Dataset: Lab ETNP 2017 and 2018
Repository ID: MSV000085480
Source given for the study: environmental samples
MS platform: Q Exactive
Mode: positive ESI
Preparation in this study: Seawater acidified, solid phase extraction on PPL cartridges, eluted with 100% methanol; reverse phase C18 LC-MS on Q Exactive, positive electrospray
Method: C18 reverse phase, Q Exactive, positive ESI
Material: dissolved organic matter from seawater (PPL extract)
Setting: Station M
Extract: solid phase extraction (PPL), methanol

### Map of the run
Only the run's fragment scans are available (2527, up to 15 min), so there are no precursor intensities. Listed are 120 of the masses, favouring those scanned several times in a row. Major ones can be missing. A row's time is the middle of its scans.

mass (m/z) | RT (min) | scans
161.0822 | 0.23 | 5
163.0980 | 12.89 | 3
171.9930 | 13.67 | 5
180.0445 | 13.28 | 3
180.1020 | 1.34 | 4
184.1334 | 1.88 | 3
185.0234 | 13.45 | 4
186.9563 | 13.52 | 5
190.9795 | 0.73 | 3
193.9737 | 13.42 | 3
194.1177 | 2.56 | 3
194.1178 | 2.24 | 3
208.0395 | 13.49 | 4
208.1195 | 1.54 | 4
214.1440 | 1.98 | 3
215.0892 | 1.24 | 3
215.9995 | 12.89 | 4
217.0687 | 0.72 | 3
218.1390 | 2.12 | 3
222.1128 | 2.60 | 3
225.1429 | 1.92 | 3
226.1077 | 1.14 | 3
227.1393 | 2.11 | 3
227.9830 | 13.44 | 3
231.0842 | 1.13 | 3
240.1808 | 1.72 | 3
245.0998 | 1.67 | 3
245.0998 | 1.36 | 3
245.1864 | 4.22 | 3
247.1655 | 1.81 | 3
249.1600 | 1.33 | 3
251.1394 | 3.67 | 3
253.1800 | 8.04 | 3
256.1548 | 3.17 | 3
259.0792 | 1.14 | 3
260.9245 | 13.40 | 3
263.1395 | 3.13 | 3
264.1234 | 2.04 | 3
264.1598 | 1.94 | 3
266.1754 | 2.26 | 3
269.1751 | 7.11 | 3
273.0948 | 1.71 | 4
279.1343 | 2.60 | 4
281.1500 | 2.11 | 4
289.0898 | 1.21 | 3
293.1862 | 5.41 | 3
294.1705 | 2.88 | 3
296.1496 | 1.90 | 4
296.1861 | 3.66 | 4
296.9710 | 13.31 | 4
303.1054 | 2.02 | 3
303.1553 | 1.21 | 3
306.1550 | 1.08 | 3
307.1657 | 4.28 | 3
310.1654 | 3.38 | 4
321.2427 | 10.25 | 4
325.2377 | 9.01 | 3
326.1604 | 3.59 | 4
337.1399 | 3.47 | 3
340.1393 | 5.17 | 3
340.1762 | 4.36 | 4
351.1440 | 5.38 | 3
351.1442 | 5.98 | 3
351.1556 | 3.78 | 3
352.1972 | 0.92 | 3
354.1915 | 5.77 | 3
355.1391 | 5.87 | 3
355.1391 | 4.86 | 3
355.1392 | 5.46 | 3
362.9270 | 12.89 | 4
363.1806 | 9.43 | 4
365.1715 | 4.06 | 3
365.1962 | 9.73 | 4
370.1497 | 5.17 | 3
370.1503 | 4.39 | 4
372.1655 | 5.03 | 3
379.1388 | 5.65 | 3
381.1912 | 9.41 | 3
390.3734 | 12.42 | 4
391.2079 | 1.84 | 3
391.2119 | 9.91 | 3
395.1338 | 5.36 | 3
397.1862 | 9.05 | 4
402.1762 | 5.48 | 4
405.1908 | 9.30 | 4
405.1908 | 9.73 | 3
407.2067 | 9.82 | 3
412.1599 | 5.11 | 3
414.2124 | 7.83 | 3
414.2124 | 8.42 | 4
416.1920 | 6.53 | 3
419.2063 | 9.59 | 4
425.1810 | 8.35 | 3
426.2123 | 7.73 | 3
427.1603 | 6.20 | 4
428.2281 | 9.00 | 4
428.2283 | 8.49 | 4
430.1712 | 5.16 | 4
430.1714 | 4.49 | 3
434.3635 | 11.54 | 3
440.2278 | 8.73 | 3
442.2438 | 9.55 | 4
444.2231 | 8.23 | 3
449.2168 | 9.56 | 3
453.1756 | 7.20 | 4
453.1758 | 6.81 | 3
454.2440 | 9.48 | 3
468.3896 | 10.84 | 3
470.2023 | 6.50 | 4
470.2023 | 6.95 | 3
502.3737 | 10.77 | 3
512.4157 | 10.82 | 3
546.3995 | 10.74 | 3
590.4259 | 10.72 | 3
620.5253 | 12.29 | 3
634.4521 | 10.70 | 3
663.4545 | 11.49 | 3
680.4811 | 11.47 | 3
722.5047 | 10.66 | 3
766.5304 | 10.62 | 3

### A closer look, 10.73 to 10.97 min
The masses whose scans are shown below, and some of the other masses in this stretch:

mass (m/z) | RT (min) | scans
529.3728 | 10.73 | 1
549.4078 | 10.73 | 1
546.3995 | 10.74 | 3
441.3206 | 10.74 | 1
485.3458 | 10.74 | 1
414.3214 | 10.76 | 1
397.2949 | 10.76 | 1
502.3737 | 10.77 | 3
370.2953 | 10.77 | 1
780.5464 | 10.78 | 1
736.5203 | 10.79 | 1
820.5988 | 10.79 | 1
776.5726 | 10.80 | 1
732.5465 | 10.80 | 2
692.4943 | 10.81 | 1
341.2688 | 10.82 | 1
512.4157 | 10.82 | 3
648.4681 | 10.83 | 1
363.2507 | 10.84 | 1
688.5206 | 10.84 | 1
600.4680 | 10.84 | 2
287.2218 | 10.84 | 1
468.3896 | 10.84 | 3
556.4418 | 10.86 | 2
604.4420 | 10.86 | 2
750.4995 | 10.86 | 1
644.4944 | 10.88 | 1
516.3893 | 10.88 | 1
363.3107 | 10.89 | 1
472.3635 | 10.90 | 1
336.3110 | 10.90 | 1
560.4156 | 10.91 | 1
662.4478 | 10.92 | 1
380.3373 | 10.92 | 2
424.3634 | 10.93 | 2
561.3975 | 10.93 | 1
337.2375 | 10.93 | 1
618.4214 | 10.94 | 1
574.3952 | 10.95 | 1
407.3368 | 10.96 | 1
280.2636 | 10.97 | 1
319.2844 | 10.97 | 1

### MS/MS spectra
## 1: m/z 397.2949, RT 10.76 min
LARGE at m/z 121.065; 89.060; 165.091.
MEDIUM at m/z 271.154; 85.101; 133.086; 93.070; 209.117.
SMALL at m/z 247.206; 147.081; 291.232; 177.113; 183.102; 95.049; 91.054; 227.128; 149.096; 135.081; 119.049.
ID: The ion is C23H41O5+.
Peak formulas, by exact mass: 85.101 = C6H13+; 91.054 = C7H7+; 93.070 = C7H9+; 95.049 = C6H7O+; 121.065 = C8H9O+; 147.081 = C10H11O+; 165.091 = C10H13O2+; 183.102 = C10H15O3+; 209.117 = C12H17O3+; 247.206 = C17H27O+; 271.154 = C14H23O5+; 291.232 = C19H31O2+

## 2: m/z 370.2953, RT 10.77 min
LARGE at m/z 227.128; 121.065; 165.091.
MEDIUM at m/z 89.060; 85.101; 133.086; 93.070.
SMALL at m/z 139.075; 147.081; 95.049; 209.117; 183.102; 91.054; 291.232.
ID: Likely formula C21H36O4 ([M+NH4]+, ion C21H40NO4+). Class: Phenol ethers.
Peak formulas, by exact mass: 85.101 = C6H13+; 93.070 = C7H9+; 95.049 = C6H7O+; 121.065 = C8H9O+; 139.075 = C8H11O2+; 147.081 = C10H11O+; 165.091 = C10H13O2+; 227.128 = C12H19O4+
Possible structures for C21H36O4 [M+NH4]+ (probability): CCCCCCC(C)(C)c1ccc(OCCOCCOCCO)cc1 29%; other 71%

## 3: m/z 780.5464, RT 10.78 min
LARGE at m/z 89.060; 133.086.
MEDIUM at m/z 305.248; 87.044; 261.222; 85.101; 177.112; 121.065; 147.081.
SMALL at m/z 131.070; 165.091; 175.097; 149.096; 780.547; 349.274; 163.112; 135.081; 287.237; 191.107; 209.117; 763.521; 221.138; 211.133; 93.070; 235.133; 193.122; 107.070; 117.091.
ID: Likely formula C40H74O13 ([M+NH4]+, ion C40H78NO13+).
Peak formulas, by exact mass: 85.101 = C6H13+; 87.044 = C4H7O2+; 89.060 = C4H9O2+; 121.065 = C8H9O+; 131.070 = C6H11O3+; 133.086 = C6H13O3+; 135.081 = C9H11O+; 147.081 = C10H11O+; 149.096 = C10H13O+; 163.112 = C11H15O+; 165.091 = C10H13O2+; 175.097 = C8H15O4+; 177.112 = C8H17O4+; 261.222 = C18H29O+; 305.248 = C20H33O2+; 349.274 = C22H37O3+; 780.547 = precursor
Possible structures for C40H74O13 [M+NH4]+ (probability): CCCCCCCCCCc1ccc(OCCOCCOCCOCCOCCOCCOCCOCCOCCOCCOCCOCCO)cc1 (in silico) 13%; other 87%

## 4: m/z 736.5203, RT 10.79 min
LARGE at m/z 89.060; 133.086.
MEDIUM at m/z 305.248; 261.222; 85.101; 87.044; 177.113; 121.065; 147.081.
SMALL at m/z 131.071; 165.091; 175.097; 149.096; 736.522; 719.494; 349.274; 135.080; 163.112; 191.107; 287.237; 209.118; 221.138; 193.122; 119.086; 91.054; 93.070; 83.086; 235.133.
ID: Likely formula C38H70O12 ([M+NH4]+, ion C38H74NO12+). Class: Phenol ethers.
Peak formulas, by exact mass: 85.101 = C6H13+; 87.044 = C4H7O2+; 89.060 = C4H9O2+; 121.065 = C8H9O+; 131.071 = C6H11O3+; 133.086 = C6H13O3+; 135.080 = C9H11O+; 147.081 = C10H11O+; 149.096 = C10H13O+; 163.112 = C11H15O+; 165.091 = C10H13O2+; 175.097 = C8H15O4+; 177.113 = C8H17O4+; 261.222 = C18H29O+; 305.248 = C20H33O2+; 349.274 = C22H37O3+; 719.494 = C38H71O12+; 736.522 = precursor
Possible structures for C38H70O12 [M+NH4]+ (probability): CCCCCCCCCCc1ccc(OCCOCCOCCOCCOCCOCCOCCOCCOCCOCCOCCO)cc1 (in silico) 12%; other 88%

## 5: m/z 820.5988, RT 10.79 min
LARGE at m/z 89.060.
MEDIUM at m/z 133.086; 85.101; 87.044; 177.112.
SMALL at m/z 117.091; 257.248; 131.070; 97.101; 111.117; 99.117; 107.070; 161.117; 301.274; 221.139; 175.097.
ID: Likely formula C40H82O15 ([M+NH4]+, ion C40H86NO15+).
Peak formulas, by exact mass: 85.101 = C6H13+; 87.044 = C4H7O2+; 89.060 = C4H9O2+; 117.091 = C6H13O2+; 133.086 = C6H13O3+; 177.112 = C8H17O4+; 257.248 = C16H33O2+

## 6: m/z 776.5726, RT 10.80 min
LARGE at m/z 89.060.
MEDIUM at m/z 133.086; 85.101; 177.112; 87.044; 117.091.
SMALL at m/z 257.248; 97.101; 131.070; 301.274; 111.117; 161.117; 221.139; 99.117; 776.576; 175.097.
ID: Likely formula C38H78O14 ([M+NH4]+, ion C38H82NO14+). Class: Organooxygen compounds.
Peak formulas, by exact mass: 85.101 = C6H13+; 87.044 = C4H7O2+; 89.060 = C4H9O2+; 117.091 = C6H13O2+; 133.086 = C6H13O3+; 177.112 = C8H17O4+; 257.248 = C16H33O2+; 776.576 = precursor

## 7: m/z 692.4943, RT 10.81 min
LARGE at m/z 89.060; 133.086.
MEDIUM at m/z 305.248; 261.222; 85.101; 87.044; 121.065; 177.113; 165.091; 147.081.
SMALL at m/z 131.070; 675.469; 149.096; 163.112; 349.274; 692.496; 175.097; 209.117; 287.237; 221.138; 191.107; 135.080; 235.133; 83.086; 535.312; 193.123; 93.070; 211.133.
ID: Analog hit: Nonoxynol-9 | CCCCCCCCCc1ccc(OCCOCCOCCOCCOCCOCCOCCOCCOCCO)cc1 | [M+NH4]+ | delta +58.0419 | +C3H6O. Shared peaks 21, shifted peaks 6. So [M+NH4]+ of C36H66O11. The link is tentative.
Peak formulas, by exact mass: 85.101 = C6H13+; 87.044 = C4H7O2+; 89.060 = C4H9O2+; 93.070 = C7H9+; 121.065 = C8H9O+; 131.070 = C6H11O3+; 133.086 = C6H13O3+; 135.080 = C9H11O+; 147.081 = C10H11O+; 149.096 = C10H13O+; 163.112 = C11H15O+; 165.091 = C10H13O2+; 175.097 = C8H15O4+; 177.113 = C8H17O4+; 191.107 = C12H15O2+; 193.123 = C12H17O2+; 209.117 = C12H17O3+; 211.133 = C12H19O3+; 221.138 = C10H21O5+; 305.248 = C20H33O2+; 349.274 = C22H37O3+; 675.469 = C36H67O11+; 692.496 = precursor

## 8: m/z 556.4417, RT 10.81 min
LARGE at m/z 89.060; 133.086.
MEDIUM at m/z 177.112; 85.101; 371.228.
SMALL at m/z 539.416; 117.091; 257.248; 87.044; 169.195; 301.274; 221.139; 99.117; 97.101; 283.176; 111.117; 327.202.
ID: Tentatively Octaethylene glycol monododecyl ether, CCCCCCCCCCCCOCCOCCOCCOCCOCCOCCOCCOCCO or a related isomer (C28H58O9, [M+NH4]+). Class: Organooxygen compounds.
Peak formulas, by exact mass: 85.101 = C6H13+; 87.044 = C4H7O2+; 89.060 = C4H9O2+; 117.091 = C6H13O2+; 133.086 = C6H13O3+; 177.112 = C8H17O4+; 257.248 = C16H33O2+; 371.228 = C16H35O9+; 539.416 = C28H59O9+

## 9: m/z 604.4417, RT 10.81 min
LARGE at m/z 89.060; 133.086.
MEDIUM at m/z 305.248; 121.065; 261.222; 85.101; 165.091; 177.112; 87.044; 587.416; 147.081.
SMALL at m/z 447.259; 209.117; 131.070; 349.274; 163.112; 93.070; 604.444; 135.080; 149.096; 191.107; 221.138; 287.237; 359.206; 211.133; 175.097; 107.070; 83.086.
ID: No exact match. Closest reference: Nonoxynol-9, CCCCCCCCCc1ccc(OCCOCCOCCOCCOCCOCCOCCOCCOCCO)cc1 ([M+NH4]+ 634.4525), shifted by -30.0106 (-CH2O). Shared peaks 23, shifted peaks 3. Formula C32H58O9, [M+NH4]+. Treat the relationship as a lead only.
Peak formulas, by exact mass: 85.101 = C6H13+; 87.044 = C4H7O2+; 93.070 = C7H9+; 107.070 = C4H11O3+; 121.065 = C8H9O+; 131.070 = C6H11O3+; 135.080 = C9H11O+; 147.081 = C10H11O+; 149.096 = C10H13O+; 163.112 = C11H15O+; 165.091 = C10H13O2+; 175.097 = C8H15O4+; 191.107 = C12H15O2+; 209.117 = C12H17O3+; 211.133 = C12H19O3+; 261.222 = C18H29O+; 305.248 = C20H33O2+; 587.416 = C32H59O9+; 604.444 = precursor

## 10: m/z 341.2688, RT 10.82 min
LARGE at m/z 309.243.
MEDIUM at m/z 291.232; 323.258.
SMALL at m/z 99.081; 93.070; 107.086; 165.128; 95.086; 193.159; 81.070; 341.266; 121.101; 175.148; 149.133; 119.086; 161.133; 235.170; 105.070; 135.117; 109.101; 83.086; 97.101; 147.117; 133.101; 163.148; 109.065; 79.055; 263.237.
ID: Likely formula C20H36O4 ([M+H]+, ion C20H37O4+).
Peak formulas, by exact mass: 81.070 = C6H9+; 93.070 = C7H9+; 95.086 = C7H11+; 99.081 = C6H11O+; 107.086 = C8H11+; 121.101 = C9H13+; 165.128 = C11H17O+; 193.159 = C13H21O+; 291.232 = C19H31O2+; 309.243 = C19H33O3+; 323.258 = C20H35O3+; 341.266 = precursor

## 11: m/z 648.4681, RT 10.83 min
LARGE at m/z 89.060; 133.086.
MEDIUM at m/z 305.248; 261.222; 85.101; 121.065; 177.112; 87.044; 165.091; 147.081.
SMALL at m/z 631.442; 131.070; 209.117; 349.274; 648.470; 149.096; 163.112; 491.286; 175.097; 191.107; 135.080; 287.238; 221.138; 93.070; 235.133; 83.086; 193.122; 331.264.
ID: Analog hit: Nonoxynol-9 | CCCCCCCCCc1ccc(OCCOCCOCCOCCOCCOCCOCCOCCOCCO)cc1 | [M+NH4]+ | delta +14.0157 | +CH2. 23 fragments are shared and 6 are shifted. So [M+NH4]+ of C34H62O10. Likely change: one more CH2 (methylated form or homolog).
Peak formulas, by exact mass: 85.101 = C6H13+; 87.044 = C4H7O2+; 93.070 = C7H9+; 121.065 = C8H9O+; 131.070 = C6H11O3+; 135.080 = C9H11O+; 147.081 = C10H11O+; 149.096 = C10H13O+; 163.112 = C11H15O+; 165.091 = C10H13O2+; 175.097 = C8H15O4+; 191.107 = C12H15O2+; 193.122 = C12H17O2+; 209.117 = C12H17O3+; 261.222 = C18H29O+; 287.238 = C20H31O+; 305.248 = C20H33O2+; 349.274 = C22H37O3+; 491.286 = C24H43O10+; 631.442 = C34H63O10+; 648.470 = precursor

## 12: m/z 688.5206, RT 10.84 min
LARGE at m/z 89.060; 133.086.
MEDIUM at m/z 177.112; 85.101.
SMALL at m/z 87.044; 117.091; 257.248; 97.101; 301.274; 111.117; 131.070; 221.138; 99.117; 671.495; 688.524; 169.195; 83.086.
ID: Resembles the [M+NH4]+ spectrum of Polidocanol (CCCCCCCCCCCCOCCOCCOCCOCCOCCOCCOCCOCCOCCO, m/z 600.4681); the precursor differs by +C4H8O2. 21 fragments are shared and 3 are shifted. That gives C34H70O12 ([M+NH4]+). The scaffold is a hypothesis.
Peak formulas, by exact mass: 83.086 = C6H11+; 85.101 = C6H13+; 87.044 = C4H7O2+; 89.060 = C4H9O2+; 97.101 = C7H13+; 99.117 = C7H15+; 111.117 = C8H15+; 117.091 = C6H13O2+; 131.070 = C6H11O3+; 133.086 = C6H13O3+; 169.195 = C12H25+; 177.112 = C8H17O4+; 221.138 = C10H21O5+; 257.248 = C16H33O2+; 301.274 = C18H37O3+; 671.495 = C34H71O12+; 688.524 = precursor

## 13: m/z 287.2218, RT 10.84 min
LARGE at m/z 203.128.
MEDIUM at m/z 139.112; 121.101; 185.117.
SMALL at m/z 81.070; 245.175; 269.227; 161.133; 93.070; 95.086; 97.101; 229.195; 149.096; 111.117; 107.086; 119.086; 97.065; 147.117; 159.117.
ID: Likely formula C16H30O4 ([M+H]+, ion C16H31O4+). Class: Fatty Acyls.
Peak formulas, by exact mass: 81.070 = C6H9+; 93.070 = C7H9+; 121.101 = C9H13+; 139.112 = C9H15O+; 185.117 = C10H17O3+; 203.128 = C10H19O4+; 245.175 = C13H25O4+

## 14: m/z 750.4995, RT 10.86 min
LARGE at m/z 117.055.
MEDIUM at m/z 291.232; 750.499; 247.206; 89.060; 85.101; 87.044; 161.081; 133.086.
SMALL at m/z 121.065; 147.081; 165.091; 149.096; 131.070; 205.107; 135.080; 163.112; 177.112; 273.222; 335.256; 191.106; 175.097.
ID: Tentatively CCCCCCCCCc1ccc(OCCOCCOCCOCCOCCOCCOCCOCCOCCOCCOCC(=O)OC)cc1 (C38H68O13, [M+NH4]+). Class: Phenol ethers.
Peak formulas, by exact mass: 85.101 = C6H13+; 87.044 = C4H7O2+; 89.060 = C4H9O2+; 117.055 = C5H9O3+; 121.065 = C8H9O+; 133.086 = C6H13O3+; 147.081 = C10H11O+; 161.081 = C7H13O4+; 165.091 = C10H13O2+; 247.206 = C17H27O+; 291.232 = C19H31O2+; 750.499 = precursor
Possible structures for C38H68O13 [M+NH4]+ (probability): CCCCCCCCCc1ccc(OCCOCCOCCOCCOCCOCCOCCOCCOCCOCCOCC(=O)OC)cc1 70%; CCCCCCCCCc1ccc(OCCOCCOCCOCCOCCOCCOCCOCCOCCOCCOCCC(=O)O)cc1 5%; other 25%

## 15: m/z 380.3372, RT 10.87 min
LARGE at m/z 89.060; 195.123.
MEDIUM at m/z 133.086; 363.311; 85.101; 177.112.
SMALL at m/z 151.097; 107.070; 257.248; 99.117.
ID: [M+NH4]+ of C20H42O5; probably 3,6,9,12-Tetraoxatetracosan-1-ol, CCCCCCCCCCCCOCCOCCOCCOCCO or a near isomer. Class: Organooxygen compounds.
Peak formulas, by exact mass: 85.101 = C6H13+; 107.070 = C4H11O3+; 151.097 = C6H15O4+; 195.123 = C8H19O5+; 363.311 = C20H43O5+

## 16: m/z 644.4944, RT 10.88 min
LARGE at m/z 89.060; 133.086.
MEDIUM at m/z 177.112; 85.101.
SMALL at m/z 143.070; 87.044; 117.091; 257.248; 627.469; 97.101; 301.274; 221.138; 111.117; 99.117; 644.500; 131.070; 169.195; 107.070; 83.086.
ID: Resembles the [M+NH4]+ spectrum of Polidocanol (CCCCCCCCCCCCOCCOCCOCCOCCOCCOCCOCCOCCOCCO, m/z 600.4681); the precursor differs by +C2H4O. 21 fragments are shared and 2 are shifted. So [M+NH4]+ of C32H66O11. The scaffold is a hypothesis.
Peak formulas, by exact mass: 83.086 = C6H11+; 85.101 = C6H13+; 87.044 = C4H7O2+; 89.060 = C4H9O2+; 97.101 = C7H13+; 99.117 = C7H15+; 107.070 = C4H11O3+; 111.117 = C8H15+; 117.091 = C6H13O2+; 131.070 = C6H11O3+; 133.086 = C6H13O3+; 169.195 = C12H25+; 177.112 = C8H17O4+; 221.138 = C10H21O5+; 257.248 = C16H33O2+; 301.274 = C18H37O3+; 627.469 = C32H67O11+; 644.500 = precursor

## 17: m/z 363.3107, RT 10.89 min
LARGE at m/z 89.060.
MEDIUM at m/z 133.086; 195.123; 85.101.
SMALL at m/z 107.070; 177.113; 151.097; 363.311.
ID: Appears at about the same time as scan 15, and together they fit one molecule, C20H42O5, as [M+NH4]+ there and [M+H]+ here. The ion is then C20H43O5+.
Peak formulas, by exact mass: 85.101 = C6H13+; 107.070 = C4H11O3+; 151.097 = C6H15O4+; 195.123 = C8H19O5+; 363.311 = precursor

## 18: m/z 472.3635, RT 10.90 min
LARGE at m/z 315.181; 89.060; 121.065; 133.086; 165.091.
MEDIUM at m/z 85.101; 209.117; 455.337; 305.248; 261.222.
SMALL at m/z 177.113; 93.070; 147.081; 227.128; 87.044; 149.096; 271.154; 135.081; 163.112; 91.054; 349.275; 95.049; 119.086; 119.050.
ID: Likely formula C26H46O6 ([M+NH4]+, ion C26H50NO6+). Class: Benzene and substituted derivatives.
Peak formulas, by exact mass: 85.101 = C6H13+; 87.044 = C4H7O2+; 93.070 = C7H9+; 121.065 = C8H9O+; 147.081 = C10H11O+; 149.096 = C10H13O+; 165.091 = C10H13O2+; 209.117 = C12H17O3+; 227.128 = C12H19O4+; 315.181 = C16H27O6+; 455.337 = C26H47O6+
Possible structures for C26H46O6 [M+NH4]+ (probability): CCCCCCCC(C)(C)c1ccc(OCCOCCOCCOCCOCCO)cc1 (in silico) 7%; CCCCCCCCCCc1ccc(OCCOCCOCCOCCOCCO)cc1 (in silico) 6%; other 87%

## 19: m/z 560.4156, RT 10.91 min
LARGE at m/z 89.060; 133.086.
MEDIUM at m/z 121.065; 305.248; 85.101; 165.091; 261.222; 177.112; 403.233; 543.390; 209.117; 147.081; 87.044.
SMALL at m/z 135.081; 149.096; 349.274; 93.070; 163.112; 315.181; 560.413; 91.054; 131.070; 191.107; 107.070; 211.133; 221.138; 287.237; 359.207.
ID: Likely formula C30H54O8 ([M+NH4]+, ion C30H58NO8+).
Peak formulas, by exact mass: 85.101 = C6H13+; 87.044 = C4H7O2+; 93.070 = C7H9+; 121.065 = C8H9O+; 135.081 = C9H11O+; 147.081 = C10H11O+; 149.096 = C10H13O+; 163.112 = C11H15O+; 165.091 = C10H13O2+; 209.117 = C12H17O3+; 261.222 = C18H29O+; 305.248 = C20H33O2+; 403.233 = C20H35O8+; 543.390 = C30H55O8+; 560.413 = precursor

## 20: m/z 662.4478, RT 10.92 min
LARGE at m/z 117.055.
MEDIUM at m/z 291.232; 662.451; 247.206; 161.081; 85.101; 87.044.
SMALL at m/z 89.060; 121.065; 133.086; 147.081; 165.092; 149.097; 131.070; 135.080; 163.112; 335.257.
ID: Tentatively CCCCCCCCCc1ccc(OCCOCCOCCOCCOCCOCCOCCOCCOCC(=O)OC)cc1 or a related isomer (C34H60O11, [M+NH4]+).
Peak formulas, by exact mass: 85.101 = C6H13+; 87.044 = C4H7O2+; 89.060 = C4H9O2+; 117.055 = C5H9O3+; 121.065 = C8H9O+; 133.086 = C6H13O3+; 147.081 = C10H11O+; 161.081 = C7H13O4+; 165.092 = C10H13O2+; 247.206 = C17H27O+; 291.232 = C19H31O2+; 662.451 = precursor
Possible structures for C34H60O11 [M+NH4]+ (probability): CCCCCCCCCc1ccc(OCCOCCOCCOCCOCCOCCOCCOCCOCC(=O)OC)cc1 40%; CCCCCCCCCc1ccc(OCCOCCOCCOCCOCCOCCOCCOCCOCCC(=O)O)cc1 5%; CCC(C)(C)CC(C)(C)c1ccc(OCCOCCOCCOCCOCCOCCOCCOCCOCC(=O)OC)cc1 (in silico) 3%; other 52%

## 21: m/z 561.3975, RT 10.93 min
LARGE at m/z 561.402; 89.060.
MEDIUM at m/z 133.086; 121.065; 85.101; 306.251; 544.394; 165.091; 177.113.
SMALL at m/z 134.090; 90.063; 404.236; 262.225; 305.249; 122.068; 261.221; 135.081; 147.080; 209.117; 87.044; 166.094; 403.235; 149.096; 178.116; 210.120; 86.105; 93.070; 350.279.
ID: Elutes with scan 8, and together they fit one molecule, C28H58O9, as [M+NH4]+ there and [M+Na]+ here. From this scan alone: By mass alone: 165.091 C10H13O2+, 149.096 C10H13O+, 135.081 C9H11O+, 133.086 C6H13O3+, 121.065 C8H9O+, 93.070 C7H9+, 89.060 C4H9O2+, 87.044 C4H7O2+, 85.101 C6H13+.

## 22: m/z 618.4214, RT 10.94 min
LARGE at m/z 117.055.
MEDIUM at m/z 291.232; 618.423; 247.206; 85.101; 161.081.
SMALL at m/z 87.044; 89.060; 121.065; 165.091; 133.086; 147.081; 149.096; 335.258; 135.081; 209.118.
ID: Tentatively CCCCCCCCCc1ccc(OCCOCCOCCOCCOCCOCCOCCOCC(=O)OC)cc1 or a related isomer (C32H56O10, [M+NH4]+). Class: Phenol ethers.
Peak formulas, by exact mass: 85.101 = C6H13+; 87.044 = C4H7O2+; 89.060 = C4H9O2+; 117.055 = C5H9O3+; 121.065 = C8H9O+; 133.086 = C6H13O3+; 147.081 = C10H11O+; 161.081 = C7H13O4+; 165.091 = C10H13O2+; 247.206 = C17H27O+; 291.232 = C19H31O2+; 618.423 = precursor
Possible structures for C32H56O10 [M+NH4]+ (probability): CCCCCCCCCc1ccc(OCCOCCOCCOCCOCCOCCOCCOCC(=O)OC)cc1 35%; CCCCCCCCCc1ccc(OCCOCCOCCOCCOCCOCCOCCOCCC(=O)O)cc1 7%; other 58%

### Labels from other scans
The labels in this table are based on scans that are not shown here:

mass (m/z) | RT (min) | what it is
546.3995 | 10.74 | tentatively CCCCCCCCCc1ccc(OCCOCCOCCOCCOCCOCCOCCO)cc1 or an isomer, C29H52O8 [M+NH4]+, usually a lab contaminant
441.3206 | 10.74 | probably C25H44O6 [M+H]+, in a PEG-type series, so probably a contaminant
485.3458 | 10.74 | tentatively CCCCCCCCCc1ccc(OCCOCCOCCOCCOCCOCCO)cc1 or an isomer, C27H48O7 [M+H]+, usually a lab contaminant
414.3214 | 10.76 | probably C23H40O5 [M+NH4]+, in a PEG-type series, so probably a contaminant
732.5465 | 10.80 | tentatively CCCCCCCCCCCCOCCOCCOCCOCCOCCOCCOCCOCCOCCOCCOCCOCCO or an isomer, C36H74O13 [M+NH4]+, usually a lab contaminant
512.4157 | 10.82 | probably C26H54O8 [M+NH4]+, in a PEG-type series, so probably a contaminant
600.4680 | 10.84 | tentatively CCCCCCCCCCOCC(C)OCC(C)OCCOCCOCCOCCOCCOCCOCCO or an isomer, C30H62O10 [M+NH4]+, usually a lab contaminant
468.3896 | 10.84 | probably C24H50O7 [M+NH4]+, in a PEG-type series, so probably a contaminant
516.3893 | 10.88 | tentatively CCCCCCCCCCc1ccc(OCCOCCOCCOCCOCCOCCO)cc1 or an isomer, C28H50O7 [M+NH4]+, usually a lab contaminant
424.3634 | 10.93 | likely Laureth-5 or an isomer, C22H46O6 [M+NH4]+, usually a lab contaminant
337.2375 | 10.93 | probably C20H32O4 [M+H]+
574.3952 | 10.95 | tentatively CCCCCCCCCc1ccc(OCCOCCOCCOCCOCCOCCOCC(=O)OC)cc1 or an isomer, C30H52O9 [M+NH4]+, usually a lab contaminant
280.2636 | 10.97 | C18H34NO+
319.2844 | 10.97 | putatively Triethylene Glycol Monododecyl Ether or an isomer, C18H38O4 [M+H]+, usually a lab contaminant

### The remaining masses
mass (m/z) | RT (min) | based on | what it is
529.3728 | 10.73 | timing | probably [M+H]+ of the molecule that gives 546.3995 (tentatively CCCCCCCCCc1ccc(OCCOCCOCCOCCOCCOCCOCCO)cc1 or an isomer), usually a lab contaminant
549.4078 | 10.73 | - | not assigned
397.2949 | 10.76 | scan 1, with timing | probably [M+H]+ of the molecule that gives 414.3214 (C23H40O5), in a PEG-type series, so probably a contaminant
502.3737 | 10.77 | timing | probably [M+NH4]+ of the molecule that gives 485.3458 (tentatively CCCCCCCCCc1ccc(OCCOCCOCCOCCOCCOCCO)cc1 or an isomer), usually a lab contaminant
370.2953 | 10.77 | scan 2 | probably C21H36O4 [M+NH4]+, in a PEG-type series, so probably a contaminant
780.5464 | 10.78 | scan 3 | probably C40H74O13 [M+NH4]+, in a PEG-type series, so probably a contaminant
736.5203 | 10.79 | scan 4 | probably C38H70O12 [M+NH4]+, in a PEG-type series, so probably a contaminant
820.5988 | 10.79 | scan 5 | probably C40H82O15 [M+NH4]+, in a PEG-type series, so probably a contaminant
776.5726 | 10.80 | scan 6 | probably C38H78O14 [M+NH4]+, in a PEG-type series, so probably a contaminant
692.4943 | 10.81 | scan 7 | probably C36H66O11 [M+NH4]+, in a PEG-type series, so probably a contaminant
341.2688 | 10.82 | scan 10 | probably C20H36O4 [M+H]+
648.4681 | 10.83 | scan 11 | probably C34H62O10 [M+NH4]+, in a PEG-type series, so probably a contaminant
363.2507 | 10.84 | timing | probably [M+Na]+ of the molecule that gives 341.2688 (C20H36O4)
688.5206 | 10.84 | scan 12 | probably C34H70O12 [M+NH4]+, in a PEG-type series, so probably a contaminant
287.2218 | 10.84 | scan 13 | probably C16H30O4 [M+H]+
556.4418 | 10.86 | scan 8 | tentatively Octaethylene glycol monododecyl ether or an isomer, C28H58O9 [M+NH4]+, usually a lab contaminant
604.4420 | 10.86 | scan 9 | probably C32H58O9 [M+NH4]+, in a PEG-type series, so probably a contaminant
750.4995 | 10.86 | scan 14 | tentatively CCCCCCCCCc1ccc(OCCOCCOCCOCCOCCOCCOCCOCCOCCOCCOCC(=O)OC)cc1, C38H68O13 [M+NH4]+, usually a lab contaminant
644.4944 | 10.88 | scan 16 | probably C32H66O11 [M+NH4]+, in a PEG-type series, so probably a contaminant
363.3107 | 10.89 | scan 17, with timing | probably [M+H]+ of the molecule that gives 380.3373 (likely 3,6,9,12-Tetraoxatetracosan-1-ol or an isomer), usually a lab contaminant
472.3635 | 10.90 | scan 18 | probably C26H46O6 [M+NH4]+, in a PEG-type series, so probably a contaminant
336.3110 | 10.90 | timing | probably [M+NH4]+ of the molecule that gives 319.2844 (putatively Triethylene Glycol Monododecyl Ether or an isomer), usually a lab contaminant
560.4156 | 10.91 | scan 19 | probably C30H54O8 [M+NH4]+, in a PEG-type series, so probably a contaminant
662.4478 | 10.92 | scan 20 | tentatively CCCCCCCCCc1ccc(OCCOCCOCCOCCOCCOCCOCCOCCOCC(=O)OC)cc1 or an isomer, C34H60O11 [M+NH4]+, usually a lab contaminant
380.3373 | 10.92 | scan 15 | likely 3,6,9,12-Tetraoxatetracosan-1-ol or an isomer, C20H42O5 [M+NH4]+, usually a lab contaminant
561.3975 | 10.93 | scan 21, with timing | probably [M+Na]+ of the molecule that gives 556.4418 (tentatively Octaethylene glycol monododecyl ether or an isomer), usually a lab contaminant
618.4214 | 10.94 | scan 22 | tentatively CCCCCCCCCc1ccc(OCCOCCOCCOCCOCCOCCOCCOCC(=O)OC)cc1 or an isomer, C32H56O10 [M+NH4]+, usually a lab contaminant
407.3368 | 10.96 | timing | probably [M+H]+ of the molecule that gives 424.3634 (likely Laureth-5 or an isomer), usually a lab contaminant

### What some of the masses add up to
- At 10.74 min, 2 masses probably come from one molecule, tentatively CCCCCCCCCc1ccc(OCCOCCOCCOCCOCCOCCOCCO)cc1 or an isomer (C29H52O8), usually a lab contaminant: 546.3995 [M+NH4]+ and 529.3728 [M+H]+.
- At 10.74 min, 2 masses probably come from one molecule, tentatively CCCCCCCCCc1ccc(OCCOCCOCCOCCOCCOCCO)cc1 or an isomer (C27H48O7), usually a lab contaminant: 485.3458 [M+H]+ and 502.3737 [M+NH4]+.
- At 10.76 min, 2 masses probably come from one molecule, C23H40O5, in a PEG-type series, so probably a contaminant: 414.3214 [M+NH4]+ and 397.2949 [M+H]+.
- At 10.82 min, 2 masses probably come from one molecule, C20H36O4: 341.2688 [M+H]+ and 363.2507 [M+Na]+.
- At 10.86 min, 2 masses probably come from one molecule, tentatively Octaethylene glycol monododecyl ether or an isomer (C28H58O9), usually a lab contaminant: 556.4418 [M+NH4]+ and 561.3975 [M+Na]+.
- At 10.92 min, 2 masses probably come from one molecule, likely 3,6,9,12-Tetraoxatetracosan-1-ol or an isomer (C20H42O5), usually a lab contaminant: 380.3373 [M+NH4]+ and 363.3107 [M+H]+.
- At 10.93 min, 2 masses probably come from one molecule, likely Laureth-5 or an isomer (C22H46O6), usually a lab contaminant: 424.3634 [M+NH4]+ and 407.3368 [M+H]+.
- At 10.97 min, 2 masses probably come from one molecule, putatively Triethylene Glycol Monododecyl Ether or an isomer (C18H38O4), usually a lab contaminant: 319.2844 [M+H]+ and 336.3110 [M+NH4]+.